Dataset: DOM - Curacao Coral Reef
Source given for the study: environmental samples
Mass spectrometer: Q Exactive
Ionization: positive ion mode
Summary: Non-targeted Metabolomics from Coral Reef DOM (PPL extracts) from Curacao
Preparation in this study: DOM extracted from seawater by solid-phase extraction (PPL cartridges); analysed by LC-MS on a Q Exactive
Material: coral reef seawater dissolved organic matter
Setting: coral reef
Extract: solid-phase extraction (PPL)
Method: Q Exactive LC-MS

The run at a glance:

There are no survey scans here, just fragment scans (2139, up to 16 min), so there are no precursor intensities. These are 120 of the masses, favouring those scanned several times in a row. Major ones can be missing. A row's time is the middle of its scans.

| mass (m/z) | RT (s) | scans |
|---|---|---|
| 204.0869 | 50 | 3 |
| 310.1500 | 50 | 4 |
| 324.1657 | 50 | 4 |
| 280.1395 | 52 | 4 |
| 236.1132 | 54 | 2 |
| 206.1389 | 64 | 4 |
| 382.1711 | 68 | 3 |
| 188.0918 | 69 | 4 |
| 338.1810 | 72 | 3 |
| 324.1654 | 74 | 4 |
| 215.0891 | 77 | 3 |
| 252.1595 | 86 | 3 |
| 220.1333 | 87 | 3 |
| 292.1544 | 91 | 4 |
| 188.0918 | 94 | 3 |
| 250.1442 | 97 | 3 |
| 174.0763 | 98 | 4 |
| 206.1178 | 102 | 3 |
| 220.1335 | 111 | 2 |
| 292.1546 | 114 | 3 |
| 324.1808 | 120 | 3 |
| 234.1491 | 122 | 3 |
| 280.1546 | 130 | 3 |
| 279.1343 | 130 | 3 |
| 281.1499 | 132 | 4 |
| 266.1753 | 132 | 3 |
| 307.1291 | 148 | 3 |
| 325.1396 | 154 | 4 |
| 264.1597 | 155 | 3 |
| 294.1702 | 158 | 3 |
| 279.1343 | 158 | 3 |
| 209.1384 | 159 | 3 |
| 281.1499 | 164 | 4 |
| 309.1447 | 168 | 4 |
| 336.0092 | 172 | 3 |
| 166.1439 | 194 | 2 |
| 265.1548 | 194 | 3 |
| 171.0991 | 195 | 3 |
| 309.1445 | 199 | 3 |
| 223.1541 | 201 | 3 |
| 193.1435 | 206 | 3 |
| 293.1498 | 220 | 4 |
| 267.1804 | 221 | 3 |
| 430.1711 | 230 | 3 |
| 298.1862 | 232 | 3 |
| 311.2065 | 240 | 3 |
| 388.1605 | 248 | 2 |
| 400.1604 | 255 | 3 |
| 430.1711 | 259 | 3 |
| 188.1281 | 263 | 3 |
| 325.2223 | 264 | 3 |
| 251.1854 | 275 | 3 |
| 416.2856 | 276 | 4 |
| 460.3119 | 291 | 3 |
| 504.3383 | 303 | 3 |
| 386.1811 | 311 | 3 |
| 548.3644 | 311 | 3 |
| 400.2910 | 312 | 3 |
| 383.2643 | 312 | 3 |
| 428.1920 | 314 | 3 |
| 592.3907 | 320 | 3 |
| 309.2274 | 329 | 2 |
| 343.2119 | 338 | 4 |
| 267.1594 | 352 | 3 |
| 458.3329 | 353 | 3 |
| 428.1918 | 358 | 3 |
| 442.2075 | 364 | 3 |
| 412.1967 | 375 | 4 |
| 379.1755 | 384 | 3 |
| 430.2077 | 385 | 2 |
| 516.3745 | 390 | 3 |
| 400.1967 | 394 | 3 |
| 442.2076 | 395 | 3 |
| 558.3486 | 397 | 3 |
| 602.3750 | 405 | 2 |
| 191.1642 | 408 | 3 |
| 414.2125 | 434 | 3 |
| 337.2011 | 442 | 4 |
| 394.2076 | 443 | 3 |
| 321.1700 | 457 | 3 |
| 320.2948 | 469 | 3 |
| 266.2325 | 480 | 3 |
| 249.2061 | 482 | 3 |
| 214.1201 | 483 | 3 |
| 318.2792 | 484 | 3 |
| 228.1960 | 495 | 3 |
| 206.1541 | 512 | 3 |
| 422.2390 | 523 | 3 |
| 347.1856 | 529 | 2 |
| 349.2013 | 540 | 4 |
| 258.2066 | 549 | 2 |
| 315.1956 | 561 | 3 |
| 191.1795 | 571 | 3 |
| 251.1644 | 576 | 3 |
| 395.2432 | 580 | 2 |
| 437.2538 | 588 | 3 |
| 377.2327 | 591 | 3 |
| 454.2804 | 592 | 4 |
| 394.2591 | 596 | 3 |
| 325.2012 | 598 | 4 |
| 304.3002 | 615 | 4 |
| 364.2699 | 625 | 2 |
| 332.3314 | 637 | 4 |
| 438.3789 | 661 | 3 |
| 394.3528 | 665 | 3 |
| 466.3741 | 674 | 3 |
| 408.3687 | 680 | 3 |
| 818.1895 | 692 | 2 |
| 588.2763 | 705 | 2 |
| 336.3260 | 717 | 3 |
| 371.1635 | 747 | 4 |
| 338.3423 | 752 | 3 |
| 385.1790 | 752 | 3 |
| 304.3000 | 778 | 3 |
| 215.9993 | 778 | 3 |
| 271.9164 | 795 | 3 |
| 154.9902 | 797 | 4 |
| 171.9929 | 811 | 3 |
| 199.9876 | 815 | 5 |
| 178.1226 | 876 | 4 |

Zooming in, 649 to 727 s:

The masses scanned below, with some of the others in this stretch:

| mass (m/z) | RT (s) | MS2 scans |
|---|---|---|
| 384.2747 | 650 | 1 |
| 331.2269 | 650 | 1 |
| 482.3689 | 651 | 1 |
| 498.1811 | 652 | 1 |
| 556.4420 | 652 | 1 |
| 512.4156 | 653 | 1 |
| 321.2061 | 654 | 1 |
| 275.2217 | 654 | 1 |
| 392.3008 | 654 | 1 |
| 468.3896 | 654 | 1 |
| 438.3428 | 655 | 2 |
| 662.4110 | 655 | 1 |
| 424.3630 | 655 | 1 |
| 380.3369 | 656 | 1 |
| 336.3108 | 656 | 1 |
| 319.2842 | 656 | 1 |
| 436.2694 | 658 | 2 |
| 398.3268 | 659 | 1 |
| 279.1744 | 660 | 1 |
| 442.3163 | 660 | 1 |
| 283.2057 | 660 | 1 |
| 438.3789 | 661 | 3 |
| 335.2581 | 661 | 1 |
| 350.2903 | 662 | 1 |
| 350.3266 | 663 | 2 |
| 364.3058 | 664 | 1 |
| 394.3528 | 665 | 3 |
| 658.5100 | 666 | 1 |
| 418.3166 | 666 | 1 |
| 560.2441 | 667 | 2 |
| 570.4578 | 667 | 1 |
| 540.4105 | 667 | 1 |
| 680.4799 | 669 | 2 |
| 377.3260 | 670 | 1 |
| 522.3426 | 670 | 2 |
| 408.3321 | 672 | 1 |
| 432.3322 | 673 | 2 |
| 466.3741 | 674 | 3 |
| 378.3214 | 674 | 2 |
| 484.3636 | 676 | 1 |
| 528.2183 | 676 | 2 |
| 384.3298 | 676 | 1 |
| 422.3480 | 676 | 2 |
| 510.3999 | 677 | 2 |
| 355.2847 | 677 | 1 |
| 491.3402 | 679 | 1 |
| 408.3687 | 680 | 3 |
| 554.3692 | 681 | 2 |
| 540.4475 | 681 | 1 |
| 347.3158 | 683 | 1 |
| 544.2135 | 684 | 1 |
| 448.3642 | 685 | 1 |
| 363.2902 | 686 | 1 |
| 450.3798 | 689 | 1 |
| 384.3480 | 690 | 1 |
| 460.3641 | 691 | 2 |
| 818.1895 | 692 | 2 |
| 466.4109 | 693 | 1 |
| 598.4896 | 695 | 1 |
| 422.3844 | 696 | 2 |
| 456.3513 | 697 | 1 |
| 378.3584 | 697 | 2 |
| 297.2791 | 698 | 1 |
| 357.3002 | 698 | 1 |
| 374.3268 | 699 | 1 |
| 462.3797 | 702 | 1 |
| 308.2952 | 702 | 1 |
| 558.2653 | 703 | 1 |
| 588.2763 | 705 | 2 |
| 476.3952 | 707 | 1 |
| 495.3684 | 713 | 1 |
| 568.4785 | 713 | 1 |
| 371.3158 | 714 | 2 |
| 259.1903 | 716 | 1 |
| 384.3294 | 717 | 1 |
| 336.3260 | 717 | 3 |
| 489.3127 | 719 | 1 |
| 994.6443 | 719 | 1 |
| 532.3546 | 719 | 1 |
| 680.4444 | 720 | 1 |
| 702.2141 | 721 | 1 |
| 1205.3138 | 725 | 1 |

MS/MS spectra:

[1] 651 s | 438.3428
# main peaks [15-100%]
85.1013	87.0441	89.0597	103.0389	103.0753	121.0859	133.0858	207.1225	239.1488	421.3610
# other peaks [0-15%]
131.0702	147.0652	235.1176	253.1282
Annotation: Ion C22H48NO7+, likely [M+NH4]+ of C22H44O7; structure open.
Peak assignments: 253.1282 C10H21O7+ (loss of C12H27N); 239.1488 C10H23O6+ (loss of C12H25NO); 235.1176 C10H19O6+; 207.1225 C9H19O5+; 147.0652 C6H11O4+; 133.0858 C6H13O3+; 131.0702 C6H11O3+; 121.0859 C5H13O3+; 103.0753 C5H11O2+; 103.0389 C4H7O3+; 89.0597 C4H9O2+; 87.0441 C4H7O2+; 85.1013 C6H13+

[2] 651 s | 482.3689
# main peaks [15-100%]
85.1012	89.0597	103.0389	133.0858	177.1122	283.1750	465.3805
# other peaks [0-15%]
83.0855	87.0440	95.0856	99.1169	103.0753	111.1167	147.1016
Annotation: Ion C24H52NO8+, likely [M+NH4]+ of C24H48O8; structure open.
Peak assignments: 283.1750 C12H27O7+ (loss of C12H25NO); 177.1122 C8H17O4+; 147.1016 C7H15O3+; 133.0858 C6H13O3+; 111.1167 C8H15+; 103.0753 C5H11O2+; 103.0389 C4H7O3+; 99.1169 C7H15+; 95.0856 C7H11+; 89.0597 C4H9O2+; 87.0440 C4H7O2+; 85.1012 C6H13+; 83.0855 C6H11+
Ranked candidates for C24H48O8 [M+NH4]+: 3,6,9,12,15,18-Hexaoxatriacontanoic acid, CCCCCCCCCCCCOCCOCCOCCOCCOCCOCC(=O)O (24%); none of these (76%)

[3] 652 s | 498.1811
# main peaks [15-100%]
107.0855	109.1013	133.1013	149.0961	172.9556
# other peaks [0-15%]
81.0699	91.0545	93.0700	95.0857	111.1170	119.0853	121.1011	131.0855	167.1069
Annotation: Tentative composition C25H34Cl2NO5+.
Peak assignments: 172.9556 C7H3Cl2O+; 167.1069 C10H15O2+; 149.0961 C10H13O+; 133.1013 C10H13+; 131.0855 C10H11+; 121.1011 C9H13+; 119.0853 C9H11+; 111.1170 C8H15+; 109.1013 C8H13+; 107.0855 C8H11+; 95.0857 C7H11+; 93.0700 C7H9+; 91.0545 C7H7+; 81.0699 C6H9+

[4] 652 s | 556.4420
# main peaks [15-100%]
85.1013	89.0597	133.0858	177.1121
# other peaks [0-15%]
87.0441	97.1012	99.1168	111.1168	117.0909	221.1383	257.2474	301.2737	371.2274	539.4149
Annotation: Tentatively Octaethylene glycol monododecyl ether, CCCCCCCCCCCCOCCOCCOCCOCCOCCOCCOCCOCCO or a related isomer (C28H58O9, [M+NH4]+).
Peak assignments: 539.4149 C28H59O9+ (loss of NH3); 257.2474 C16H33O2+; 177.1121 C8H17O4+; 133.0858 C6H13O3+; 117.0909 C6H13O2+; 89.0597 C4H9O2+; 87.0441 C4H7O2+; 85.1013 C6H13+

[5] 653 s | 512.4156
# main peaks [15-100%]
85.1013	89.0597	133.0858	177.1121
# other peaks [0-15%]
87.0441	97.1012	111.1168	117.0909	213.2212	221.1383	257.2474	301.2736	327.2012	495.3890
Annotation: Tentatively Dodecylheptaglycol, CCCCCCCCCCCCOCCOCCOCCOCCOCCOCCOCCO or a related isomer (C26H54O8, [M+NH4]+).
Peak assignments: 495.3890 C26H55O8+ (loss of NH3); 327.2012 C14H31O8+ (loss of C12H27N); 257.2474 C16H33O2+; 177.1121 C8H17O4+; 133.0858 C6H13O3+; 117.0909 C6H13O2+; 97.1012 C7H13+; 89.0597 C4H9O2+; 85.1013 C6H13+

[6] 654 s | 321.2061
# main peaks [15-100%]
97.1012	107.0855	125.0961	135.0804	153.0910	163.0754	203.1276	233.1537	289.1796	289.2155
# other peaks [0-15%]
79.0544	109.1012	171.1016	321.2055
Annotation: Ion C19H29O4+, likely [M+H]+ of C19H28O4; structure open.
Peak assignments: 321.2055 C19H29O4+ precursor; 289.1796 C18H25O3+ (loss of CH4O); 233.1537 C15H21O2+ (loss of C4H8O2); 203.1276 C10H19O4+ (loss of C9H10); 171.1016 C9H15O3+ (loss of C10H14O); 163.0754 C10H11O2+ (loss of C9H18O2); 153.0910 C9H13O2+ (loss of C10H16O2); 135.0804 C9H11O+ (loss of C10H18O3); 125.0961 C8H13O+ (loss of C11H16O3); 109.1012 C8H13+; 107.0855 C8H11+; 97.1012 C7H13+; 79.0544 C6H7+

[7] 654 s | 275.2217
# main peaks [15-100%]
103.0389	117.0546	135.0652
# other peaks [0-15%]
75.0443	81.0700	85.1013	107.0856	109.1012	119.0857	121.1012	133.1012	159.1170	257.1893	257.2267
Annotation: Ion C15H31O4+, likely [M+H]+ of C15H30O4; structure open.
Peak assignments: 135.0652 C5H11O4+ (loss of C10H20); 117.0546 C5H9O3+ (loss of C10H22O); 103.0389 C4H7O3+ (loss of C11H24O); 85.1013 C6H13+ (loss of C9H18O4); 75.0443 C3H7O2+

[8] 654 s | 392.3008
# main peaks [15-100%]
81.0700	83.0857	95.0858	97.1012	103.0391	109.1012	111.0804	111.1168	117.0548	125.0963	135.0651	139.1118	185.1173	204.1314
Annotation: Ion C20H42NO6+, likely [M+NH4]+ of C20H38O6; structure open. This scan alone may not settle the call.
Peak assignments: 185.1173 C10H17O3+; 139.1118 C9H15O+; 135.0651 C5H11O4+; 125.0963 C8H13O+; 117.0548 C5H9O3+; 111.1168 C8H15+; 111.0804 C7H11O+; 109.1012 C8H13+; 103.0391 C4H7O3+; 97.1012 C7H13+; 95.0858 C7H11+; 83.0857 C6H11+; 81.0700 C6H9+

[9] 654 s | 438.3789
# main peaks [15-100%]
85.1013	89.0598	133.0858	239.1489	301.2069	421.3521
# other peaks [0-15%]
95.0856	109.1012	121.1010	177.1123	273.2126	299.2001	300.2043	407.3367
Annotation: Tentatively 2-[2-[2-[2-(2-tridecoxyethoxy)ethoxy]ethoxy]ethoxy]ethanol, CCCCCCCCCCCCCOCCOCCOCCOCCOCCO or a related isomer (C23H48O6, [M+NH4]+). This scan alone may not settle the call.
Peak assignments: 421.3521 C23H49O6+ (loss of NH3); 407.3367 C22H47O6+ (loss of CH5N); 239.1489 C10H23O6+ (loss of C13H29N); 121.1010 C9H13+; 109.1012 C8H13+; 95.0856 C7H11+; 85.1013 C6H13+
Ranked candidates for C23H48O6 [M+NH4]+: 2-[2-[2-[2-(2-tridecoxyethoxy)ethoxy]ethoxy]ethoxy]ethanol, CCCCCCCCCCCCCOCCOCCOCCOCCOCCO (26%); none of these (74%)

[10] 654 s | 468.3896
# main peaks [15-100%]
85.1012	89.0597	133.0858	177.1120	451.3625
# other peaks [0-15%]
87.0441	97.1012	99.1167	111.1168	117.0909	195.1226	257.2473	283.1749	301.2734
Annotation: Ion C24H54NO7+, likely [M+NH4]+ of C24H50O7; structure open.
Peak assignments: 451.3625 C24H51O7+ (loss of NH3); 283.1749 C12H27O7+ (loss of C12H27N); 257.2473 C16H33O2+; 85.1012 C6H13+
Ranked candidates for C24H50O7 [M+NH4]+: Hexaethylene glycol monododecyl ether, CCCCCCCCCCCCOCCOCCOCCOCCOCCOCCO (33%); CCCCCCCCCCC(C)OCCOCCOCCOCCOCCOCCO (in silico) (5%); none of these (62%)

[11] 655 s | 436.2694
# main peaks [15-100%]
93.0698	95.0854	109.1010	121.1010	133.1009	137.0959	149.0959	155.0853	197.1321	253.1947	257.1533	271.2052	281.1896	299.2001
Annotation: Ion C24H38NO6+, likely [M+NH4]+ of C24H34O6; structure open.
Peak assignments: 299.2001 C20H27O2+ (loss of C4H11NO4); 271.2052 C19H27O+ (loss of C5H11NO5); 257.1533 C17H21O2+ (loss of C7H17NO4); 253.1947 C19H25+ (loss of C5H13NO6); 197.1321 C15H17+; 155.0853 C12H11+; 149.0959 C10H13O+; 137.0959 C9H13O+; 133.1009 C10H13+; 121.1010 C9H13+; 109.1010 C8H13+; 95.0854 C7H11+; 93.0698 C7H9+

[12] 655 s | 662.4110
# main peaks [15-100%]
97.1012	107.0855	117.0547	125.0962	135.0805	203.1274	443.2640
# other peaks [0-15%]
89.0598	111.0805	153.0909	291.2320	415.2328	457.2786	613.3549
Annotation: Ion C33H60NO12+, likely [M+NH4]+ of C33H56O12; structure open.
Peak assignments: 457.2786 C24H41O8+; 443.2640 C23H39O8+; 415.2328 C21H35O8+; 291.2320 C19H31O2+; 203.1274 C10H19O4+; 153.0909 C9H13O2+; 135.0805 C9H11O+; 125.0962 C8H13O+; 117.0547 C5H9O3+; 111.0805 C7H11O+; 107.0855 C8H11+; 97.1012 C7H13+; 89.0598 C4H9O2+
Ranked candidates for C33H56O12 [M+NH4]+: COC(=O)CCCCCCCC(=O)OCC(COC(=O)CCCCCCCC(=O)OC)OC(=O)CCCCCCCC(=O)OC (in silico) (17%); none of these (83%)

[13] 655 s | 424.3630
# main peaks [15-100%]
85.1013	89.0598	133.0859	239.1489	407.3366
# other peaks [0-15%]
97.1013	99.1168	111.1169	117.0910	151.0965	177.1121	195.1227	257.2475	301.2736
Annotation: Likely Laureth-5, CCCCCCCCCCCCOCCOCCOCCOCCOCCO or a close isomer (C22H46O6, [M+NH4]+).
Peak assignments: 407.3366 C22H47O6+ (loss of NH3); 239.1489 C10H23O6+ (loss of C12H27N); 85.1013 C6H13+

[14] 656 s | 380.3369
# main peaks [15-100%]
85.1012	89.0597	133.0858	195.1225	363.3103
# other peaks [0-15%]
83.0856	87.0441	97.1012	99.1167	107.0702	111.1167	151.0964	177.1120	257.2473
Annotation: Likely 3,6,9,12-Tetraoxatetracosan-1-ol, CCCCCCCCCCCCOCCOCCOCCOCCO or a close isomer (C20H42O5, [M+NH4]+).
Peak assignments: 363.3103 C20H43O5+ (loss of NH3); 195.1225 C8H19O5+ (loss of C12H27N); 151.0964 C6H15O4+; 107.0702 C4H11O3+; 85.1012 C6H13+

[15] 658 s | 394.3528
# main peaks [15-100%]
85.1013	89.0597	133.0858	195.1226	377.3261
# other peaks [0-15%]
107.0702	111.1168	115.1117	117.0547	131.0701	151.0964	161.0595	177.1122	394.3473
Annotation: Ion C21H48NO5+, likely [M+NH4]+ of C21H44O5; structure open.
Peak assignments: 377.3261 C21H45O5+ (loss of NH3); 195.1226 C8H19O5+ (loss of C13H29N); 151.0964 C6H15O4+; 131.0701 C6H11O3+; 117.0547 C5H9O3+; 115.1117 C7H15O+; 111.1168 C8H15+; 107.0702 C4H11O3+; 85.1013 C6H13+
Ranked candidates for C21H44O5 [M+NH4]+: 2-[2-[2-(2-tridecoxyethoxy)ethoxy]ethoxy]ethanol, CCCCCCCCCCCCCOCCOCCOCCOCCO (13%); 2-[2-[2-(2-tridecan-7-yloxyethoxy)ethoxy]ethoxy]ethanol, CCCCCCC(CCCCCC)OCCOCCOCCOCCO (6%); CCCCCCCCCCCC(C)OCCOCCOCCOCCO (in silico) (4%); none of these (77%)

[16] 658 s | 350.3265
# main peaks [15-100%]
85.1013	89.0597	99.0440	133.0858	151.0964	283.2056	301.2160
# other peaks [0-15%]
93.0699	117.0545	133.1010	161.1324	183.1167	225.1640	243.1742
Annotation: Ion C19H44NO4+, likely [M+NH4]+ of C19H40O4; structure open.
Peak assignments: 161.1324 C12H17+; 151.0964 C6H15O4+ (loss of C13H29N); 133.1010 C10H13+; 117.0545 C5H9O3+; 99.0440 C5H7O2+; 93.0699 C7H9+; 85.1013 C6H13+

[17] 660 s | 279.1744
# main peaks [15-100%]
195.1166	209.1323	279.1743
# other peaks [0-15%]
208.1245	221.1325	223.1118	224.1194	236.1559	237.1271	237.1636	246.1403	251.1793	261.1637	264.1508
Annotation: Ion formula C20H23O+; adduct and structure open.
Peak assignments: 279.1743 C20H23O+ precursor; 264.1508 C19H20O+•; 261.1637 C20H21+ (loss of H2O); 251.1793 C19H23+ (loss of CO); 246.1403 C19H18+•; 237.1636 C18H21+ (loss of C2H2O); 237.1271 C17H17O+ (loss of C3H6); 236.1559 C18H20+•; 224.1194 C16H16O+•; 223.1118 C16H15O+ (loss of C4H8); 221.1325 C17H17+ (loss of C3H6O); 209.1323 C16H17+ (loss of C4H6O); 208.1245 C16H16+•; 195.1166 C15H15+ (loss of C5H8O)

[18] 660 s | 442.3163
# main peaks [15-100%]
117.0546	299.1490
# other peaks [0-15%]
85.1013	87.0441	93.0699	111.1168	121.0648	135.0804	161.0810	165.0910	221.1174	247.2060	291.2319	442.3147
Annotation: Ion formula C24H44NO6+; adduct and structure open.
Peak assignments: 442.3147 C24H44NO6+ precursor; 299.1490 C15H23O6+ (loss of C9H21N); 291.2319 C19H31O2+ (loss of C5H13NO4); 247.2060 C17H27O+ (loss of C7H17NO5); 165.0910 C10H13O2+; 121.0648 C8H9O+; 117.0546 C5H9O3+; 111.1168 C8H15+; 87.0441 C4H7O2+; 85.1013 C6H13+

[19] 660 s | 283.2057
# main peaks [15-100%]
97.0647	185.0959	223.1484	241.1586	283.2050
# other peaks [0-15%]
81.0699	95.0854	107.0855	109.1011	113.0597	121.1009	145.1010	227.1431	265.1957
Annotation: Ion formula C20H27O+; adduct and structure open. Class: Prenol lipids.
Peak assignments: 283.2050 C20H27O+ precursor; 265.1957 C20H25+ (loss of H2O); 241.1586 C17H21O+ (loss of C3H6); 227.1431 C16H19O+ (loss of C4H8); 223.1484 C17H19+ (loss of C3H8O); 185.0959 C13H13O+ (loss of C7H14); 145.1010 C11H13+ (loss of C9H14O); 121.1009 C9H13+ (loss of C11H14O); 109.1011 C8H13+ (loss of C12H14O); 107.0855 C8H11+ (loss of C12H16O); 97.0647 C6H9O+ (loss of C14H18); 95.0854 C7H11+ (loss of C13H16O); 81.0699 C6H9+

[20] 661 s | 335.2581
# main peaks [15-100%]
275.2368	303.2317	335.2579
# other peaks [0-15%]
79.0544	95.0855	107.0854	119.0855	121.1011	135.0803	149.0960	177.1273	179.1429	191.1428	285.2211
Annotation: Ion C21H35O3+, likely [M+H]+ of C21H34O3; structure open.
Peak assignments: 335.2579 C21H35O3+ precursor; 303.2317 C20H31O2+ (loss of CH4O); 285.2211 C20H29O+; 275.2368 C19H31O+ (loss of C2H4O2); 191.1428 C13H19O+ (loss of C8H16O2); 179.1429 C12H19O+ (loss of C9H16O2); 149.0960 C10H13O+ (loss of C11H22O2); 135.0803 C9H11O+; 119.0855 C9H11+; 107.0854 C8H11+; 95.0855 C7H11+

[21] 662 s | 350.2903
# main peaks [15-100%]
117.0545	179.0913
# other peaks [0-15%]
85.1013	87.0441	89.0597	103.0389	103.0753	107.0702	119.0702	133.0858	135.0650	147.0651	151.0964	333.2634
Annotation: Ion C18H40NO5+, likely [M+NH4]+ of C18H36O5; structure open.
Peak assignments: 179.0913 C7H15O5+ (loss of C11H25N); 151.0964 C6H15O4+ (loss of C12H25NO); 119.0702 C5H11O3+; 117.0545 C5H9O3+; 107.0702 C4H11O3+; 103.0753 C5H11O2+; 103.0389 C4H7O3+; 87.0441 C4H7O2+; 85.1013 C6H13+
Ranked candidates for C18H36O5 [M+NH4]+: CCCCCCCCCCCOCCOCCOCC(=O)OC (in silico) (8%); CCCCCCCCCCCOCCOCCOCCOC=O (in silico) (4%); none of these (88%)

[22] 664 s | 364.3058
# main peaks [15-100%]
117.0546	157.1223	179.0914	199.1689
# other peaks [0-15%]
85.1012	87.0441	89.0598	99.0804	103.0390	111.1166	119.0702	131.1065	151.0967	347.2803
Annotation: Tentative composition C19H42NO5+.
Peak assignments: 347.2803 C19H39O5+ (loss of NH3); 199.1689 C12H23O2+; 179.0914 C7H15O5+ (loss of C12H27N); 157.1223 C9H17O2+; 151.0967 C6H15O4+; 119.0702 C5H11O3+; 117.0546 C5H9O3+; 111.1166 C8H15+; 99.0804 C6H11O+; 87.0441 C4H7O2+; 85.1012 C6H13+

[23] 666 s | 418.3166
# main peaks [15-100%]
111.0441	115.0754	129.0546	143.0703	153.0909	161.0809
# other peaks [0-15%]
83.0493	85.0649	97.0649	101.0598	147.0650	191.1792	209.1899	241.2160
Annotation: Ion C22H44NO6+, likely [M+NH4]+ of C22H40O6; structure open.
Peak assignments: 241.2160 C15H29O2+ (loss of C7H15NO4); 209.1899 C14H25O+; 191.1792 C14H23+; 161.0809 C7H13O4+; 153.0909 C9H13O2+; 147.0650 C6H11O4+; 143.0703 C7H11O3+; 129.0546 C6H9O3+; 115.0754 C6H11O2+; 111.0441 C6H7O2+; 101.0598 C5H9O2+; 97.0649 C6H9O+; 85.0649 C5H9O+; 83.0493 C5H7O+

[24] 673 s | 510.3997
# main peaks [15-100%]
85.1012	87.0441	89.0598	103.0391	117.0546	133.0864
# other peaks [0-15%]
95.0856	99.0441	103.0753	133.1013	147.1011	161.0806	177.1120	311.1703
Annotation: Ion C26H56NO8+, likely [M+NH4]+ of C26H52O8; structure open. Class: Carboxylic acids and derivatives.
Peak assignments: 311.1703 C13H27O8+ (loss of C13H29N); 177.1120 C8H17O4+; 161.0806 C7H13O4+; 147.1011 C7H15O3+; 133.1013 C10H13+; 133.0864 C6H13O3+; 117.0546 C5H9O3+; 103.0753 C5H11O2+; 103.0391 C4H7O3+; 99.0441 C5H7O2+; 95.0856 C7H11+; 89.0598 C4H9O2+; 87.0441 C4H7O2+; 85.1012 C6H13+
Ranked candidates for C26H52O8 [M+NH4]+: CCCCCCCCCCCCCOCCOCCOCCOCCOCCOCC(=O)OC (52%); none of these (48%)

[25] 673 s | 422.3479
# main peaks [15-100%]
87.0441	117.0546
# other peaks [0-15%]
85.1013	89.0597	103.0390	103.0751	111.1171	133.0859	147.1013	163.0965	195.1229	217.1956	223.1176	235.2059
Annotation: Ion C22H48NO6+, likely [M+NH4]+ of C22H44O6; structure open.
Peak assignments: 223.1176 C9H19O6+ (loss of C13H29N); 163.0965 C7H15O4+; 117.0546 C5H9O3+; 103.0390 C4H7O3+; 87.0441 C4H7O2+; 85.1013 C6H13+
Ranked candidates for C22H44O6 [M+NH4]+: methyl 2-[2-[2-(2-tridecoxyethoxy)ethoxy]ethoxy]acetate, CCCCCCCCCCCCCOCCOCCOCCOCC(=O)OC (14%); methyl 3-[2-[2-(2-dodecoxyethoxy)ethoxy]ethoxy]propanoate, CCCCCCCCCCCCOCCOCCOCCOCCC(=O)OC (5%); none of these (81%)

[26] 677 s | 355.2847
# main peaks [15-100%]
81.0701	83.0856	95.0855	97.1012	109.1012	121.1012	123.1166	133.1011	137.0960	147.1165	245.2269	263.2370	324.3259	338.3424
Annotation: Ion formula C21H39O4+; adduct and structure open.
Peak assignments: 263.2370 C18H31O+ (loss of C3H8O3); 245.2269 C18H29+; 147.1165 C11H15+; 137.0960 C9H13O+; 133.1011 C10H13+; 123.1166 C9H15+; 121.1012 C9H13+; 109.1012 C8H13+; 97.1012 C7H13+; 95.0855 C7H11+; 83.0856 C6H11+; 81.0701 C6H9+

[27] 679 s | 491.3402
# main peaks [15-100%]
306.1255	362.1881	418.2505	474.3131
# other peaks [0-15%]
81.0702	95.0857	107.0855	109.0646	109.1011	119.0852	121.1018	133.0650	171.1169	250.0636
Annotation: Tentative composition C28H48N2O3P+. Another ion of the same compound would help confirm this.
Peak assignments: 474.3131 C28H45NO3P+ (loss of NH3); 418.2505 C24H37NO3P+ (loss of C4H11N); 362.1881 C20H29NO3P+ (loss of C8H19N); 306.1255 C16H21NO3P+ (loss of C12H27N); 250.0636 C12H13NO3P+; 107.0855 C8H11+

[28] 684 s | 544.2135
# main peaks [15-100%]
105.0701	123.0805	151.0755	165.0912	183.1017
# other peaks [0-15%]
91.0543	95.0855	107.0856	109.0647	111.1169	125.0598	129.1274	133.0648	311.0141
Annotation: Small ions: 165.0912 C10H13O2+, 151.0755 C9H11O2+, 129.1274 C8H17O+, 125.0598 C7H9O2+, 123.0805 C8H11O+, 111.1169 C8H15+, 107.0856 C8H11+, 105.0701 C8H9+, 95.0855 C7H11+. Tentative formulas, best first: C23H34N3O12+, score 0.19.

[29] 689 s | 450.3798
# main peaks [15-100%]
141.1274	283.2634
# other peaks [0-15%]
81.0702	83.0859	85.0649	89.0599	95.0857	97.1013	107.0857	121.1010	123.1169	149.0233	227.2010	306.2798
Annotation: Tentative composition C24H52NO6+. This scan alone may not settle the call. Much of the strong signal is not assigned to this ion.

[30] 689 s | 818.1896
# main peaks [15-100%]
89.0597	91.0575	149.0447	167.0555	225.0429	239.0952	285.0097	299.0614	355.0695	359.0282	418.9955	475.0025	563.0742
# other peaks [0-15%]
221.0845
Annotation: Reads as siloxane background ion.

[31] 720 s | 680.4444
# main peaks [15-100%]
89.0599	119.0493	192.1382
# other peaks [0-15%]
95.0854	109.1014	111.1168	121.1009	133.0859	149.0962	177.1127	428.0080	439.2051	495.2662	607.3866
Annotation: Small ions: 149.0962 C10H13O+, 133.0859 C6H13O3+, 121.1009 C9H13+, 111.1168 C8H15+, 109.1014 C8H13+, 95.0854 C7H11+, 89.0599 C4H9O2+.

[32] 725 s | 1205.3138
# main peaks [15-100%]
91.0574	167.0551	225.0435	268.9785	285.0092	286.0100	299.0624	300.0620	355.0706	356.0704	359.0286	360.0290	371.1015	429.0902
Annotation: Reads as siloxane background ion.

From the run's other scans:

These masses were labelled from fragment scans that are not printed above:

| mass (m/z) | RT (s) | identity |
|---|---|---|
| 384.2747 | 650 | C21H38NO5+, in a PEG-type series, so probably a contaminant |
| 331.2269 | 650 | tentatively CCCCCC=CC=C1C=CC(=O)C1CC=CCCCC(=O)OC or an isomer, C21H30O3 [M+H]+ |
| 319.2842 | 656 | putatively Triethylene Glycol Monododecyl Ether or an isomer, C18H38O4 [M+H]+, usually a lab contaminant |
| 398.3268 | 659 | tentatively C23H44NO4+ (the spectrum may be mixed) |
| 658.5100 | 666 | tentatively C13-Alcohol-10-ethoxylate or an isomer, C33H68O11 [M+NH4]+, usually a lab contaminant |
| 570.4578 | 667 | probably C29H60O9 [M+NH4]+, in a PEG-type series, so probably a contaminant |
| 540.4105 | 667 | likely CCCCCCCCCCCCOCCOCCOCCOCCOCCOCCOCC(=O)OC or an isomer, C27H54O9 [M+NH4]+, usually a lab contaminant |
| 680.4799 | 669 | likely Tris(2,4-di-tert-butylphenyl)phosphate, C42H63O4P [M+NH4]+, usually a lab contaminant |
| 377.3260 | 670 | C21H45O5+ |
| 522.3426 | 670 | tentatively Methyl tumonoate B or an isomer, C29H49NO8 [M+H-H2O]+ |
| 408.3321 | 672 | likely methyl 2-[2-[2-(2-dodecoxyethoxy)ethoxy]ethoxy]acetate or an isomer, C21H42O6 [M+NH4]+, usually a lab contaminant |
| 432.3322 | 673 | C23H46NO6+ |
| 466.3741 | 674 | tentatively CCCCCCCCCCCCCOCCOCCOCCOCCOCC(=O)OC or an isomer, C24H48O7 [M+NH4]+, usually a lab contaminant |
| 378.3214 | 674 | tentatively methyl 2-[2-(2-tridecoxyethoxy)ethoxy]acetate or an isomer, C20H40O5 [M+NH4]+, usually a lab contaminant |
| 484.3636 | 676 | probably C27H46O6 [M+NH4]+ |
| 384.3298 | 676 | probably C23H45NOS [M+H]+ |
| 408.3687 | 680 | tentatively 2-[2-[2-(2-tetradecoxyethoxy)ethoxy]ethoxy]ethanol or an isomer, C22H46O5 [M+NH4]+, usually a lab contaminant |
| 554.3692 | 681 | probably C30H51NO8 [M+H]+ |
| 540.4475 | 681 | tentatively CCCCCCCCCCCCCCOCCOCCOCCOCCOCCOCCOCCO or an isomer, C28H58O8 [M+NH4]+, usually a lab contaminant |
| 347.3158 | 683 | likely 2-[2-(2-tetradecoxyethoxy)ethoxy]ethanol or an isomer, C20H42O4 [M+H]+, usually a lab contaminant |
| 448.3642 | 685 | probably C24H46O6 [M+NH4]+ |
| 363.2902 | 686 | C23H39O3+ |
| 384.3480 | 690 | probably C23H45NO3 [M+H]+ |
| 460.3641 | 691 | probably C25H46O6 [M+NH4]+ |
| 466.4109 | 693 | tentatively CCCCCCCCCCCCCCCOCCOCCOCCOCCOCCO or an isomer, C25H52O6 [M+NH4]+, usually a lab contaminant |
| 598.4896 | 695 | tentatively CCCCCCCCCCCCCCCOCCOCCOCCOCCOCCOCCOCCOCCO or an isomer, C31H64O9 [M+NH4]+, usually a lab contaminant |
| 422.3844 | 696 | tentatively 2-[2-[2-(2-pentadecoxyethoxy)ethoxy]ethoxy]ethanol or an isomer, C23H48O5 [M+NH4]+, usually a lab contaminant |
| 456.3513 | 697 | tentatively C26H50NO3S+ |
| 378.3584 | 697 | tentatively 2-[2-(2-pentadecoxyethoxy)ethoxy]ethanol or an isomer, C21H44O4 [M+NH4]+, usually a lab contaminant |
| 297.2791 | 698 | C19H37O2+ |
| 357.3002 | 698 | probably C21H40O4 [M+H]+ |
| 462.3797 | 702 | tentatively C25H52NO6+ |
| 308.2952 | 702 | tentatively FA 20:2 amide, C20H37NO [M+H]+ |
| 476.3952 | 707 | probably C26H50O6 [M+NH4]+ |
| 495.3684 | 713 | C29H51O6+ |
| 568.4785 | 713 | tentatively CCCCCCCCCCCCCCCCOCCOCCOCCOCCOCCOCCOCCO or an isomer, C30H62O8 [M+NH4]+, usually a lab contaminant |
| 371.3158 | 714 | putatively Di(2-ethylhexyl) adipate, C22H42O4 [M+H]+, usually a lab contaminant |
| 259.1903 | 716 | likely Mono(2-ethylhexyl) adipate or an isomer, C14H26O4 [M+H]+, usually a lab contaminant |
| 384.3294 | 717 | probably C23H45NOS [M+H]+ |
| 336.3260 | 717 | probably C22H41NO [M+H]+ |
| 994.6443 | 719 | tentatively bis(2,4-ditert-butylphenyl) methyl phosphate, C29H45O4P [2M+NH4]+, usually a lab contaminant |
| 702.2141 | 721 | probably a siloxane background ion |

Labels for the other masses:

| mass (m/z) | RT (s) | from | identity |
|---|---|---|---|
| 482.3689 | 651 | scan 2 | probably C24H48O8 [M+NH4]+, in a PEG-type series, so probably a contaminant |
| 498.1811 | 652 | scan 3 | tentatively C25H34Cl2NO5+ |
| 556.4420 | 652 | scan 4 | tentatively Octaethylene glycol monododecyl ether or an isomer, C28H58O9 [M+NH4]+, usually a lab contaminant |
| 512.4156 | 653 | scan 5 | tentatively Dodecylheptaglycol or an isomer, C26H54O8 [M+NH4]+, usually a lab contaminant |
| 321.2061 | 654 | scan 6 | probably C19H28O4 [M+H]+ |
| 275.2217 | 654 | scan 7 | probably C15H30O4 [M+H]+ |
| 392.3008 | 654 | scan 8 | probably C20H38O6 [M+NH4]+ |
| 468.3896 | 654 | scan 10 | probably C24H50O7 [M+NH4]+, in a PEG-type series, so probably a contaminant |
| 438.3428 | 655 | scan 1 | probably C22H44O7 [M+NH4]+, in a PEG-type series, so probably a contaminant |
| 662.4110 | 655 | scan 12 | probably C33H56O12 [M+NH4]+ |
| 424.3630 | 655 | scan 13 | likely Laureth-5 or an isomer, C22H46O6 [M+NH4]+, usually a lab contaminant |
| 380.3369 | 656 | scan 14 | likely 3,6,9,12-Tetraoxatetracosan-1-ol or an isomer, C20H42O5 [M+NH4]+, usually a lab contaminant |
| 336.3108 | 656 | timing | probably [M+NH4]+ of the molecule that gives 319.2842 (putatively Triethylene Glycol Monododecyl Ether or an isomer), usually a lab contaminant |
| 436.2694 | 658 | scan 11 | probably C24H34O6 [M+NH4]+ |
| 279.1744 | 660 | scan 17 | C20H23O+ |
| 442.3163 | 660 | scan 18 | C24H44NO6+ |
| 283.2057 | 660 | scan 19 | C20H27O+ |
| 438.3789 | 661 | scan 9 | tentatively 2-[2-[2-[2-(2-tridecoxyethoxy)ethoxy]ethoxy]ethoxy]ethanol or an isomer, C23H48O6 [M+NH4]+, usually a lab contaminant |
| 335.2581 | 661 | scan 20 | probably C21H34O3 [M+H]+ |
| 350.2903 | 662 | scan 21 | probably C18H36O5 [M+NH4]+, in a PEG-type series, so probably a contaminant |
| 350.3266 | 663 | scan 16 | probably C19H40O4 [M+NH4]+, in a PEG-type series, so probably a contaminant |
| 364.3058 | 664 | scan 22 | tentatively C19H42NO5+ |
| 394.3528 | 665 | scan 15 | probably C21H44O5 [M+NH4]+, in a PEG-type series, so probably a contaminant |
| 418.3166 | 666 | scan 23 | probably C22H40O6 [M+NH4]+ |
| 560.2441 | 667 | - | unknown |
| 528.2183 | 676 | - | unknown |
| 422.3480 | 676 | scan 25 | probably C22H44O6 [M+NH4]+, in a PEG-type series, so probably a contaminant |
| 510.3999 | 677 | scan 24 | probably C26H52O8 [M+NH4]+, in a PEG-type series, so probably a contaminant |
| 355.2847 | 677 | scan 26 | C21H39O4+ |
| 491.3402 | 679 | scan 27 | tentatively C28H48N2O3P+ |
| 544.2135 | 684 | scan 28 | unknown |
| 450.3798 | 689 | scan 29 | tentatively C24H52NO6+ (the spectrum may be mixed) |
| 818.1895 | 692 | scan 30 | probably a siloxane background ion |
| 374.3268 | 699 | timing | probably [M+NH4]+ of the molecule that gives 357.3002 (C21H40O4) |
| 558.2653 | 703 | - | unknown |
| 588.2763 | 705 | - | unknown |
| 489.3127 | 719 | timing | probably [M+H]+ of the molecule that gives 994.6443 (tentatively bis(2,4-ditert-butylphenyl) methyl phosphate), usually a lab contaminant |
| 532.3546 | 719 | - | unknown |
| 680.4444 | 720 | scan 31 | unknown |
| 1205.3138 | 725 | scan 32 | probably a siloxane background ion |

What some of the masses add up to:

- At 656 s, 2 masses probably come from one molecule, putatively Triethylene Glycol Monododecyl Ether or an isomer (C18H38O4), usually a lab contaminant: 319.2842 [M+H]+ and 336.3108 [M+NH4]+.
- At 698 s, 2 masses probably come from one molecule, C21H40O4: 357.3002 [M+H]+ and 374.3268 [M+NH4]+.
- At 719 s, 2 masses probably come from one molecule, tentatively bis(2,4-ditert-butylphenyl) methyl phosphate (C29H45O4P), usually a lab contaminant: 994.6443 [2M+NH4]+ and 489.3127 [M+H]+.